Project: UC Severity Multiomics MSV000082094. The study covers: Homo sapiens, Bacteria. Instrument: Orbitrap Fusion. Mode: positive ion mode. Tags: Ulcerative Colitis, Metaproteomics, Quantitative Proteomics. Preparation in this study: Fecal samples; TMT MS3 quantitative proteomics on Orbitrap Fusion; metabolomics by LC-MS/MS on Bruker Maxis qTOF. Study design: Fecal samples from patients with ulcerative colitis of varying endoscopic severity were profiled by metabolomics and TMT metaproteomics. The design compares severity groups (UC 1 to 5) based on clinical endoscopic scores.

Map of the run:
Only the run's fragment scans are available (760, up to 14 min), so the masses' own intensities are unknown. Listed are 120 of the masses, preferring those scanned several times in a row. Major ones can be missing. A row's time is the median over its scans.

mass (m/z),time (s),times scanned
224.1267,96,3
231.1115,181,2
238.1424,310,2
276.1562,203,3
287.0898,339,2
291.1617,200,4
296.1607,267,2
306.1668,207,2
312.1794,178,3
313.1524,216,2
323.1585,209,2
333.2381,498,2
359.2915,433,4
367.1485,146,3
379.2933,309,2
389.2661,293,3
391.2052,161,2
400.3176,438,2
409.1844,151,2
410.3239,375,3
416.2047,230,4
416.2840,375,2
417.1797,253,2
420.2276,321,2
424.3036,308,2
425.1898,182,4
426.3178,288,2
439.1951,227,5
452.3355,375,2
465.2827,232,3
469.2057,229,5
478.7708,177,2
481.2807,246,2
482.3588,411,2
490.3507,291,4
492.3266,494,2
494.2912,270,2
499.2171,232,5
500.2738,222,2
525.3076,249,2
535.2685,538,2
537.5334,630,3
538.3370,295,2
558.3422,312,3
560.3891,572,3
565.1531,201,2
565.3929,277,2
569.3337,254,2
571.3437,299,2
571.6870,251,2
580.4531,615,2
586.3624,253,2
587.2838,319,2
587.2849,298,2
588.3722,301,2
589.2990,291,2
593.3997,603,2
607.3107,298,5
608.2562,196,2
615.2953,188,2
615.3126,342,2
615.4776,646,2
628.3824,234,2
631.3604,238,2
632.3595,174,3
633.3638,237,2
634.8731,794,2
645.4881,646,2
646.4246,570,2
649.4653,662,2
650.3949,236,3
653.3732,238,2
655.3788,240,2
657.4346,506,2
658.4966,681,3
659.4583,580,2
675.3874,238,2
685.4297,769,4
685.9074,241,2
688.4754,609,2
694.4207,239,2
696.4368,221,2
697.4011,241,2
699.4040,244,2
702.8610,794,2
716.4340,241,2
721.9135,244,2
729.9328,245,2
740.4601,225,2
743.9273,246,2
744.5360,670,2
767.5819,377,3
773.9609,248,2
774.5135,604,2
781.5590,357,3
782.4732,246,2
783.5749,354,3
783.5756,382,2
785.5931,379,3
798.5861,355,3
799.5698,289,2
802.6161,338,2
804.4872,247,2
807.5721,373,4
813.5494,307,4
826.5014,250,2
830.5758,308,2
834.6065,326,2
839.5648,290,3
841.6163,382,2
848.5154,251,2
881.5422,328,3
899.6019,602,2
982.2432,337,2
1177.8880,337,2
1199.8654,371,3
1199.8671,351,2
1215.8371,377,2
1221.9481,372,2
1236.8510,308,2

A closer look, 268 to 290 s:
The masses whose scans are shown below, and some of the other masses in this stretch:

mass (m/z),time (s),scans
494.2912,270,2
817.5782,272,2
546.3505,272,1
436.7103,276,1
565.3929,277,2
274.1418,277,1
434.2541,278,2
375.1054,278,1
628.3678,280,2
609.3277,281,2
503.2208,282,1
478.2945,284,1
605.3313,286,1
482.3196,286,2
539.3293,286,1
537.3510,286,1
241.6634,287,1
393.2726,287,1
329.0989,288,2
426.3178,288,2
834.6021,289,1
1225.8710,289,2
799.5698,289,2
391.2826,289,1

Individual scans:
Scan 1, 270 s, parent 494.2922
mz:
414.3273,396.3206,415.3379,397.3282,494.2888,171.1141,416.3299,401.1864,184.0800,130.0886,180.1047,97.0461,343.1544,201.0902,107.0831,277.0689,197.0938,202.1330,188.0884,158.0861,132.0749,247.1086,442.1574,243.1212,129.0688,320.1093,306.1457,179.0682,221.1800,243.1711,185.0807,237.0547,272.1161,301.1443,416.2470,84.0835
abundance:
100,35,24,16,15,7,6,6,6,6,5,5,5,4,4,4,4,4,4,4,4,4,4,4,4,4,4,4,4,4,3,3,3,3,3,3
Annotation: Best ion formula, uncertain: C27H44NO5S+. A better scan would help confirm this. Some main peaks are unassigned, so the spectrum may be mixed.

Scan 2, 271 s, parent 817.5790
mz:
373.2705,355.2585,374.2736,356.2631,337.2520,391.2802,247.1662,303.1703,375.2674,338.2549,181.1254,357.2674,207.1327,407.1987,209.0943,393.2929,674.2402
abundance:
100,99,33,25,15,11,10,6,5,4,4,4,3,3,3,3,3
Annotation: Composition C48H81O10+; not identified further. Class: Steroids and steroid derivatives.
Peak formulas, by exact mass: 391.2802 C24H39O4+ | 375.2674 C27H35O+ | 373.2705 C24H37O3+ | 355.2585 C24H35O2+ | 337.2520 C24H33O+ | 303.1703 C22H23O+ | 247.1662 C16H23O2+

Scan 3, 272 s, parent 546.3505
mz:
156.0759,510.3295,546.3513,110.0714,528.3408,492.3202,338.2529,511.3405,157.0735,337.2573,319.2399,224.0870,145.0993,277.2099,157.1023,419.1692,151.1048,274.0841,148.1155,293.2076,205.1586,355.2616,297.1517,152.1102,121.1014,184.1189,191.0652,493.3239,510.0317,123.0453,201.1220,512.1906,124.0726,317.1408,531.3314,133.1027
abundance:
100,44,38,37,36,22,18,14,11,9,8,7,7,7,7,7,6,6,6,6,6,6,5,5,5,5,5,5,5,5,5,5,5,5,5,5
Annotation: [M+H]+ of C30H47N3O6: His-CA, CC(CCC(=O)NC(Cc1cnc[nH]1)C(=O)O)C1CCC2C3C(O)CC4CC(O)CCC4(C)C3CC(O)C12C, or an isomer much like it. Class: Steroids and steroid derivatives.
Peak formulas, by exact mass: 546.3513 precursor | 528.3408 C30H46N3O5+ | 510.3295 C30H44N3O4+ | 492.3202 C30H42N3O3+ | 355.2616 C24H35O2+ | 338.2529 C16H36NO6+ | 337.2573 C17H37O6+ | 319.2399 C24H31+ | 277.2099 C13H29N2O4+ | 274.0841 C18H12NO2+ | 224.0870 C6H14N3O6+ | 205.1586 C14H21O+ | 201.1220 C9H17N2O3+ | 191.0652 C6H11N2O5+ | 156.0759 C6H10N3O2+ | 145.0993 C11H13+ | 121.1014 C9H13+ | 110.0714 C5H8N3+
Possible structures for C30H47N3O6 [M+H]+ (probability): His-CA, CC(CCC(=O)NC(Cc1cnc[nH]1)C(=O)O)C1CCC2C3C(O)CC4CC(O)CCC4(C)C3CC(O)C12C (0.49) | none of these (0.51)

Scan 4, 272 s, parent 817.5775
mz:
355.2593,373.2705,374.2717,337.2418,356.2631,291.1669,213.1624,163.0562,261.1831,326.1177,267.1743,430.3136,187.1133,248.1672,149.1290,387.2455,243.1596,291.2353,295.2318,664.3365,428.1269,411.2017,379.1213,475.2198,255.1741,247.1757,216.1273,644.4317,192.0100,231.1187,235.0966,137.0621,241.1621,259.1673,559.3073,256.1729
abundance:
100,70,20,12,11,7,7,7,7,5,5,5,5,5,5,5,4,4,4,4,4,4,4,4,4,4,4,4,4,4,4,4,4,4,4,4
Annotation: Composition C48H81O10+; not identified further.
Peak formulas, by exact mass: 411.2017 C21H31O8+ | 373.2705 C24H37O3+ | 355.2593 C24H35O2+ | 267.1743 C19H23O+ | 261.1831 C17H25O2+ | 255.1741 C18H23O+ | 243.1596 C13H23O4+ | 213.1624 C16H21+

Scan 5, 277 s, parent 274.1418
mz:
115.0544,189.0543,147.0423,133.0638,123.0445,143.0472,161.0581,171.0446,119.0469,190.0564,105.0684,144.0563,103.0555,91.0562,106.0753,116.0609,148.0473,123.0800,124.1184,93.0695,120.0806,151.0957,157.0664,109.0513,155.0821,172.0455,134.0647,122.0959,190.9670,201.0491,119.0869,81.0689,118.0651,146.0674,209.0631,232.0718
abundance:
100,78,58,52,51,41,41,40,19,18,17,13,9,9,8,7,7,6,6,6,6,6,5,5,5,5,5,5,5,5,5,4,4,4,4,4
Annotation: Composition C16H20NO3+; not identified further.
Peak formulas, by exact mass: 189.0543 C11H9O3+ | 161.0581 C10H9O2+ | 147.0423 C9H7O2+ | 143.0472 C10H7O+ | 133.0638 C9H9O+ | 123.0800 C8H11O+ | 123.0445 C7H7O2+ | 122.0959 C8H12N+ | 120.0806 C8H10N+ | 118.0651 C8H8N+ | 115.0544 C9H7+ | 105.0684 C8H9+ | 93.0695 C7H9+ | 81.0689 C6H9+

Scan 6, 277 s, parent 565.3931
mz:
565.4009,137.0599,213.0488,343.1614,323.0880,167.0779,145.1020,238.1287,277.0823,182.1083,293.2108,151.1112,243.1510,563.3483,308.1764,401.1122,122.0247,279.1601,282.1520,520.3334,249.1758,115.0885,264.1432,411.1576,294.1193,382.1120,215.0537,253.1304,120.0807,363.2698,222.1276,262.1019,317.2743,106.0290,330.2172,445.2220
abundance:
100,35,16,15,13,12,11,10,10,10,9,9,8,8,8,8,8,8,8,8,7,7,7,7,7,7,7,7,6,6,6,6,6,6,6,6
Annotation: Precursor loses C2H7N to 520.3334. Small ions: 120.0807 C8H10N+. Commonly read as 120.0807 (phenylalanine immonium), though other structures fit. No formula scored well. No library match.

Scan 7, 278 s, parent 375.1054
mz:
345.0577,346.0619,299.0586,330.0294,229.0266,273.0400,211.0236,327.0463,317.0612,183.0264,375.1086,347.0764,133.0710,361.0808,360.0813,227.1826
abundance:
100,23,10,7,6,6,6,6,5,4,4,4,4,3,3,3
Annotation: Likely formula C19H18O8 ([M+H]+, ion C19H19O8+). Class: Flavonoids.
Peak formulas, by exact mass: 375.1086 precursor | 347.0764 C17H15O8+ | 345.0577 C17H13O8+ | 327.0463 C17H11O7+ | 317.0612 C16H13O7+ | 273.0400 C14H9O6+ | 211.0236 C9H7O6+ | 183.0264 C8H7O5+

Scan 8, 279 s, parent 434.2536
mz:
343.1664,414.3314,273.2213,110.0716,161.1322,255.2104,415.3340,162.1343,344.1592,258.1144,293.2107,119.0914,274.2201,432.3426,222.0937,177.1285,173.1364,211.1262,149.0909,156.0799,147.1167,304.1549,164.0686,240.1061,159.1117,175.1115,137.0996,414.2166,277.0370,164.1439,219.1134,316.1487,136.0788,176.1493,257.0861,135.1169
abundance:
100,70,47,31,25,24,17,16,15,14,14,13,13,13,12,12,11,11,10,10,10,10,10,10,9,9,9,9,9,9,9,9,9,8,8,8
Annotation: Small ions: 161.1322 C12H17+, 156.0799 C11H10N+, 147.1167 C11H15+, 135.1169 C10H15+. No formula scored well. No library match.

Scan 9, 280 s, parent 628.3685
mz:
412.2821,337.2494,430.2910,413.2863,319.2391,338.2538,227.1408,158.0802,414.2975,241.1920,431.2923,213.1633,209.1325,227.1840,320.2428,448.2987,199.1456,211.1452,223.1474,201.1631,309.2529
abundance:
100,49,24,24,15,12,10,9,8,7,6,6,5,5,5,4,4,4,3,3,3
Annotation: Likely formula C32H53NO11 ([M+H]+, ion C32H54NO11+). Class: Steroids and steroid derivatives.
Peak formulas, by exact mass: 430.2910 C26H40NO4+ | 414.2975 C26H40NO3+ | 337.2494 C24H33O+ | 319.2391 C24H31+ | 241.1920 C18H25+ | 227.1408 C16H19O+ | 213.1633 C16H21+ | 209.1325 C16H17+ | 158.0802 C7H12NO3+
Possible structures for C32H53NO11 [M+H]+ (probability): CC(CCC(=O)NCC(=O)O)C1CCC2C3C(O)CC4CC(OC5OC(CO)C(O)C(O)C5O)CCC4(C)C3CC(O)C12C (in silico) (0.18) | none of these (0.82)

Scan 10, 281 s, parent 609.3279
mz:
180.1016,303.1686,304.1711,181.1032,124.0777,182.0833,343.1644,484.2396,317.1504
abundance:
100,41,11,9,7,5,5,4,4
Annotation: Likely formula C33H44N4O7 ([M+H]+, ion C33H45N4O7+). Class: Tetrapyrroles and derivatives.
Peak formulas, by exact mass: 484.2396 C26H34N3O6+ | 303.1686 C17H23N2O3+ | 180.1016 C10H14NO2+

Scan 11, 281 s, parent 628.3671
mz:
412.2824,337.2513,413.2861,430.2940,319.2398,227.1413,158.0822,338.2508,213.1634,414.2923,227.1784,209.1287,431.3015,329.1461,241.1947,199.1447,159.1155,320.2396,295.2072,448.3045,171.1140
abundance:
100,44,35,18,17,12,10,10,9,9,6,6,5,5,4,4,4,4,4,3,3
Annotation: Likely formula C32H53NO11 ([M+H]+, ion C32H54NO11+). Class: Steroids and steroid derivatives.
Peak formulas, by exact mass: 430.2940 C26H40NO4+ | 338.2508 C16H36NO6+ | 337.2513 C24H33O+ | 319.2398 C24H31+ | 241.1947 C18H25+ | 227.1784 C17H23+ | 227.1413 C16H19O+ | 213.1634 C16H21+
Possible structures for C32H53NO11 [M+H]+ (probability): CC(CCC(=O)NCC(=O)O)C1CCC2C3C(O)CC4CC(OC5OC(CO)C(O)C(O)C5O)CCC4(C)C3CC(O)C12C (in silico) (0.18) | none of these (0.82)

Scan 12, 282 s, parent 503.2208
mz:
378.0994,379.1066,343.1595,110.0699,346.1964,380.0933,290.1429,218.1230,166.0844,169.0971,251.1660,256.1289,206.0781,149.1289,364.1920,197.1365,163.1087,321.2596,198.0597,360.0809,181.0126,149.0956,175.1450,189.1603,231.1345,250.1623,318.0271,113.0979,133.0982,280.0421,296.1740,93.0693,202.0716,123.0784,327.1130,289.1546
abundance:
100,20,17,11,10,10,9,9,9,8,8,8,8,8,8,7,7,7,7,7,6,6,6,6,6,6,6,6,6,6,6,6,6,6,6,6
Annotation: Small ions: 93.0693 C7H9+. No formula scored well. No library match.

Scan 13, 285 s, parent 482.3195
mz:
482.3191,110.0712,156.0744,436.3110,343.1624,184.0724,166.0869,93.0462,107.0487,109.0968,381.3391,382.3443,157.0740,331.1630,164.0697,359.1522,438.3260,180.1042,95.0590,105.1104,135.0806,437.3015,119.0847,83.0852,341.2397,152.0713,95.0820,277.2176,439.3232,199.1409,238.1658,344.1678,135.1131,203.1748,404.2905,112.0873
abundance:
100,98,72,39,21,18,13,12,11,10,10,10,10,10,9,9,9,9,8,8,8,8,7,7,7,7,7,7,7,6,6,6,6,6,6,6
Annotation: Small ions: 135.0806 C9H11O+, 119.0847 C9H11+, 83.0852 C6H11+. No formula scored well. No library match.

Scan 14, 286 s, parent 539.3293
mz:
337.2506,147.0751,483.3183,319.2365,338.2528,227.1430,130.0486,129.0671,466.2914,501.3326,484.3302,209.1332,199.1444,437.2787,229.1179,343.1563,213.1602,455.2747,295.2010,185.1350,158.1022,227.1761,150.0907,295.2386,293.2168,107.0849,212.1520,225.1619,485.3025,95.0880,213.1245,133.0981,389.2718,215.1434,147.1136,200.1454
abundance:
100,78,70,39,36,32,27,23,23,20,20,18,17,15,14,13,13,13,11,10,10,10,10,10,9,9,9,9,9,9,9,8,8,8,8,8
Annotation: Best ion formula, uncertain: C28H47N2O8+.
Peak formulas, by exact mass: 485.3025 C28H41N2O5+ | 437.2787 C27H37N2O3+ | 319.2365 C19H31N2O2+ | 295.2010 C16H27N2O3+ | 229.1179 C10H17N2O4+ | 227.1430 C16H19O+ | 225.1619 C17H21+ | 215.1434 C15H19O+ | 213.1602 C11H21N2O2+ | 213.1245 C15H17O+ | 199.1444 C10H19N2O2+ | 150.0907 C9H12NO+ | 147.0751 C5H11N2O3+ | 130.0486 C5H8NO3+ | 107.0849 C8H11+

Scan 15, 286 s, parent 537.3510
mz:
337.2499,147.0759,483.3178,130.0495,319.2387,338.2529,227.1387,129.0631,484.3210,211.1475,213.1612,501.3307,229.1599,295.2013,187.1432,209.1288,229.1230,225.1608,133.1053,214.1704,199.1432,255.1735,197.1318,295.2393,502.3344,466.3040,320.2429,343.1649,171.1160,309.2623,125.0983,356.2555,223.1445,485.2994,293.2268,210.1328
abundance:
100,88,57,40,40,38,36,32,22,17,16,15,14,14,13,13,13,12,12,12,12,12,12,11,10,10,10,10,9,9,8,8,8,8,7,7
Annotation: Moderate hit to Gln-CA, CC(CCC(=O)NC(CCC(N)=O)C(=O)O)C1CCC2C3C(O)CC4CC(O)CCC4(C)C3CC(O)C12C; C29H48N2O7 as [M+H]+. The formula is firmer than the structure.
Peak formulas, by exact mass: 501.3307 C29H45N2O5+ | 483.3178 C29H43N2O4+ | 319.2387 C19H31N2O2+ | 295.2393 C22H31+ | 293.2268 C22H29+ | 255.1735 C18H23O+ | 229.1230 C15H17O2+ | 225.1608 C17H21+ | 223.1445 C12H19N2O2+ | 213.1612 C16H21+ | 211.1475 C16H19+ | 209.1288 C11H17N2O2+ | 147.0759 C5H11N2O3+ | 130.0495 C5H8NO3+

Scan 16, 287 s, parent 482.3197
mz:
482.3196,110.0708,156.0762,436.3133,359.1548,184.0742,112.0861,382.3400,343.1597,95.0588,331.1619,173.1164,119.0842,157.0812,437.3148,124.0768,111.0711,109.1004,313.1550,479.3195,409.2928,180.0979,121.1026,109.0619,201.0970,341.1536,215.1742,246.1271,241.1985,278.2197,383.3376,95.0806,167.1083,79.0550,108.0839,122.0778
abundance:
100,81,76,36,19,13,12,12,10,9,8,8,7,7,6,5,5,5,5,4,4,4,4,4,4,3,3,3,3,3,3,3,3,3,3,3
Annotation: Precursor loses CH2O2 to 436.3133. Small ions: 109.1004 C8H13+. Ranked ion formulas (unconfirmed): C25H44N3O6+, score 0.31. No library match.

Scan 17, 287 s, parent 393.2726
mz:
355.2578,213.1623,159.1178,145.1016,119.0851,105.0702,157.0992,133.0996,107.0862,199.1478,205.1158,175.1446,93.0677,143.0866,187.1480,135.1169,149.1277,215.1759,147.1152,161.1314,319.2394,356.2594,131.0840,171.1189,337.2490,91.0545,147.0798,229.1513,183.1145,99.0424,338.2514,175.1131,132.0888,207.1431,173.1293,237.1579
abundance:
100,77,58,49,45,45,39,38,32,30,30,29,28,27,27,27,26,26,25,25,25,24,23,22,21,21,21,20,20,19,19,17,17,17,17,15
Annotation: Small ions: 161.1314 C12H17+, 145.1016 C11H13+, 135.1169 C10H15+, 119.0851 C9H11+, 107.0862 C8H11+, 105.0702 C8H9+, 91.0545 C7H7+. Commonly read as 91.0545 (benzyl or tropylium), though other structures fit. No formula scored well. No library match.

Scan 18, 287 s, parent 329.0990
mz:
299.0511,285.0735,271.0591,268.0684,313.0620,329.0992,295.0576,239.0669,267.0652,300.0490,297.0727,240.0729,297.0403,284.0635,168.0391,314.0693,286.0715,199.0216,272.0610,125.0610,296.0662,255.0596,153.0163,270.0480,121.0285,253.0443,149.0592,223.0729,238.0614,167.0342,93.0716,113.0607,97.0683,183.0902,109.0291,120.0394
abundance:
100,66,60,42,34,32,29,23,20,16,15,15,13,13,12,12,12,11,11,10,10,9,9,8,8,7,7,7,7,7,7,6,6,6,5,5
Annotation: Likely formula C18H16O6 ([M+H]+, ion C18H17O6+). Class: Flavonoids.
Peak formulas, by exact mass: 329.0992 precursor | 299.0511 C16H11O6+ | 297.0727 C17H13O5+ | 295.0576 C17H11O5+ | 285.0735 C16H13O5+ | 271.0591 C15H11O5+ | 267.0652 C16H11O4+ | 239.0669 C15H11O3+ | 223.0729 C15H11O2+ | 199.0216 C8H7O6+ | 167.0342 C8H7O4+ | 153.0163 C7H5O4+ | 149.0592 C9H9O2+ | 121.0285 C7H5O2+ | 109.0291 C6H5O2+
Possible structures for C18H16O6 [M+H]+ (probability): 4'-Hydroxy-5,6,7-trimethoxyflavone, COc1cc2oc(-c3ccc(O)cc3)cc(=O)c2c(OC)c1OC (0.12) | 7-Hydroxy-2-(3,4,5-trimethoxyphenyl)-4H-chromen-4-one, COc1cc(-c2cc(=O)c3ccc(O)cc3o2)cc(OC)c1OC (0.06) | 6-hydroxy-2-(3,4,5-trimethoxyphenyl)chromen-4-one, COc1cc(-c2cc(=O)c3cc(O)ccc3o2)cc(OC)c1OC (0.03) | none of these (0.79)

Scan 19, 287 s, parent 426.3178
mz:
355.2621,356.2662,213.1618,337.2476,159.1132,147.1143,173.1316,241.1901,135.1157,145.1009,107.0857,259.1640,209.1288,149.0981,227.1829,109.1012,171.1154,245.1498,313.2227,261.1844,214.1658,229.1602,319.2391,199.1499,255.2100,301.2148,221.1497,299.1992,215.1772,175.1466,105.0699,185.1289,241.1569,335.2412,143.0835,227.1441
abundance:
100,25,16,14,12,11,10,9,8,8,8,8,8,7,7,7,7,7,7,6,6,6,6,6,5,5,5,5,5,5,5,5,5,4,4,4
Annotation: C24H40O5, [M+NH4]+: cholic acid or an isomer (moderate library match). CC(CCC(=O)O)C1CCC2C3C(O)CC4CC(O)CCC4(C)C3CC(O)C12C. (Lipids and lipid-like molecules / Steroids and steroid derivatives).
Peak formulas, by exact mass: 355.2621 C24H35O2+ | 215.1772 C16H23+ | 213.1618 C16H21+ | 175.1466 C13H19+ | 173.1316 C13H17+ | 171.1154 C13H15+ | 145.1009 C11H13+ | 135.1157 C10H15+ | 109.1012 C8H13+ | 107.0857 C8H11+ | 105.0699 C8H9+

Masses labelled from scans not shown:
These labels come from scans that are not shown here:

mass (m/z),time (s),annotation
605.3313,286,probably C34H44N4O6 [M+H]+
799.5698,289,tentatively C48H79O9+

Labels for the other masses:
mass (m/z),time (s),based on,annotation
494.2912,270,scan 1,tentatively C27H44NO5S+ (the spectrum may be mixed)
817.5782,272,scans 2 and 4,C48H81O10+
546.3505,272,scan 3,"His-CA or an isomer, C30H47N3O6 [M+H]+"
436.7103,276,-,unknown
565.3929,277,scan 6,unknown
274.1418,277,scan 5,C16H20NO3+
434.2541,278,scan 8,unknown
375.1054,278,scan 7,probably C19H18O8 [M+H]+
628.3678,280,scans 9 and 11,probably C32H53NO11 [M+H]+
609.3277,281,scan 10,probably C33H44N4O7 [M+H]+
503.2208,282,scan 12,unknown
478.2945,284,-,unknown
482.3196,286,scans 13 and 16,unknown
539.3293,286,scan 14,tentatively C28H47N2O8+
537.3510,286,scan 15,"tentatively Gln-CA or an isomer, C29H48N2O7 [M+H]+"
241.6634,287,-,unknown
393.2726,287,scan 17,unknown
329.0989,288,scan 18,probably C18H16O6 [M+H]+
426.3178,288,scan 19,"tentatively cholic acid or an isomer, C24H40O5 [M+NH4]+"
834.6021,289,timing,probably [2M+NH4]+ of the molecule that gives 426.3178 (tentatively cholic acid or an isomer)
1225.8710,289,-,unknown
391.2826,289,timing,probably [M+H-H2O]+ of the molecule that gives 426.3178 (tentatively cholic acid or an isomer)

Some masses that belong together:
- At 288 s, 3 masses probably come from one molecule, tentatively cholic acid or an isomer (C24H40O5): 426.3178 [M+NH4]+, 391.2826 [M+H-H2O]+ and 834.6021 [2M+NH4]+.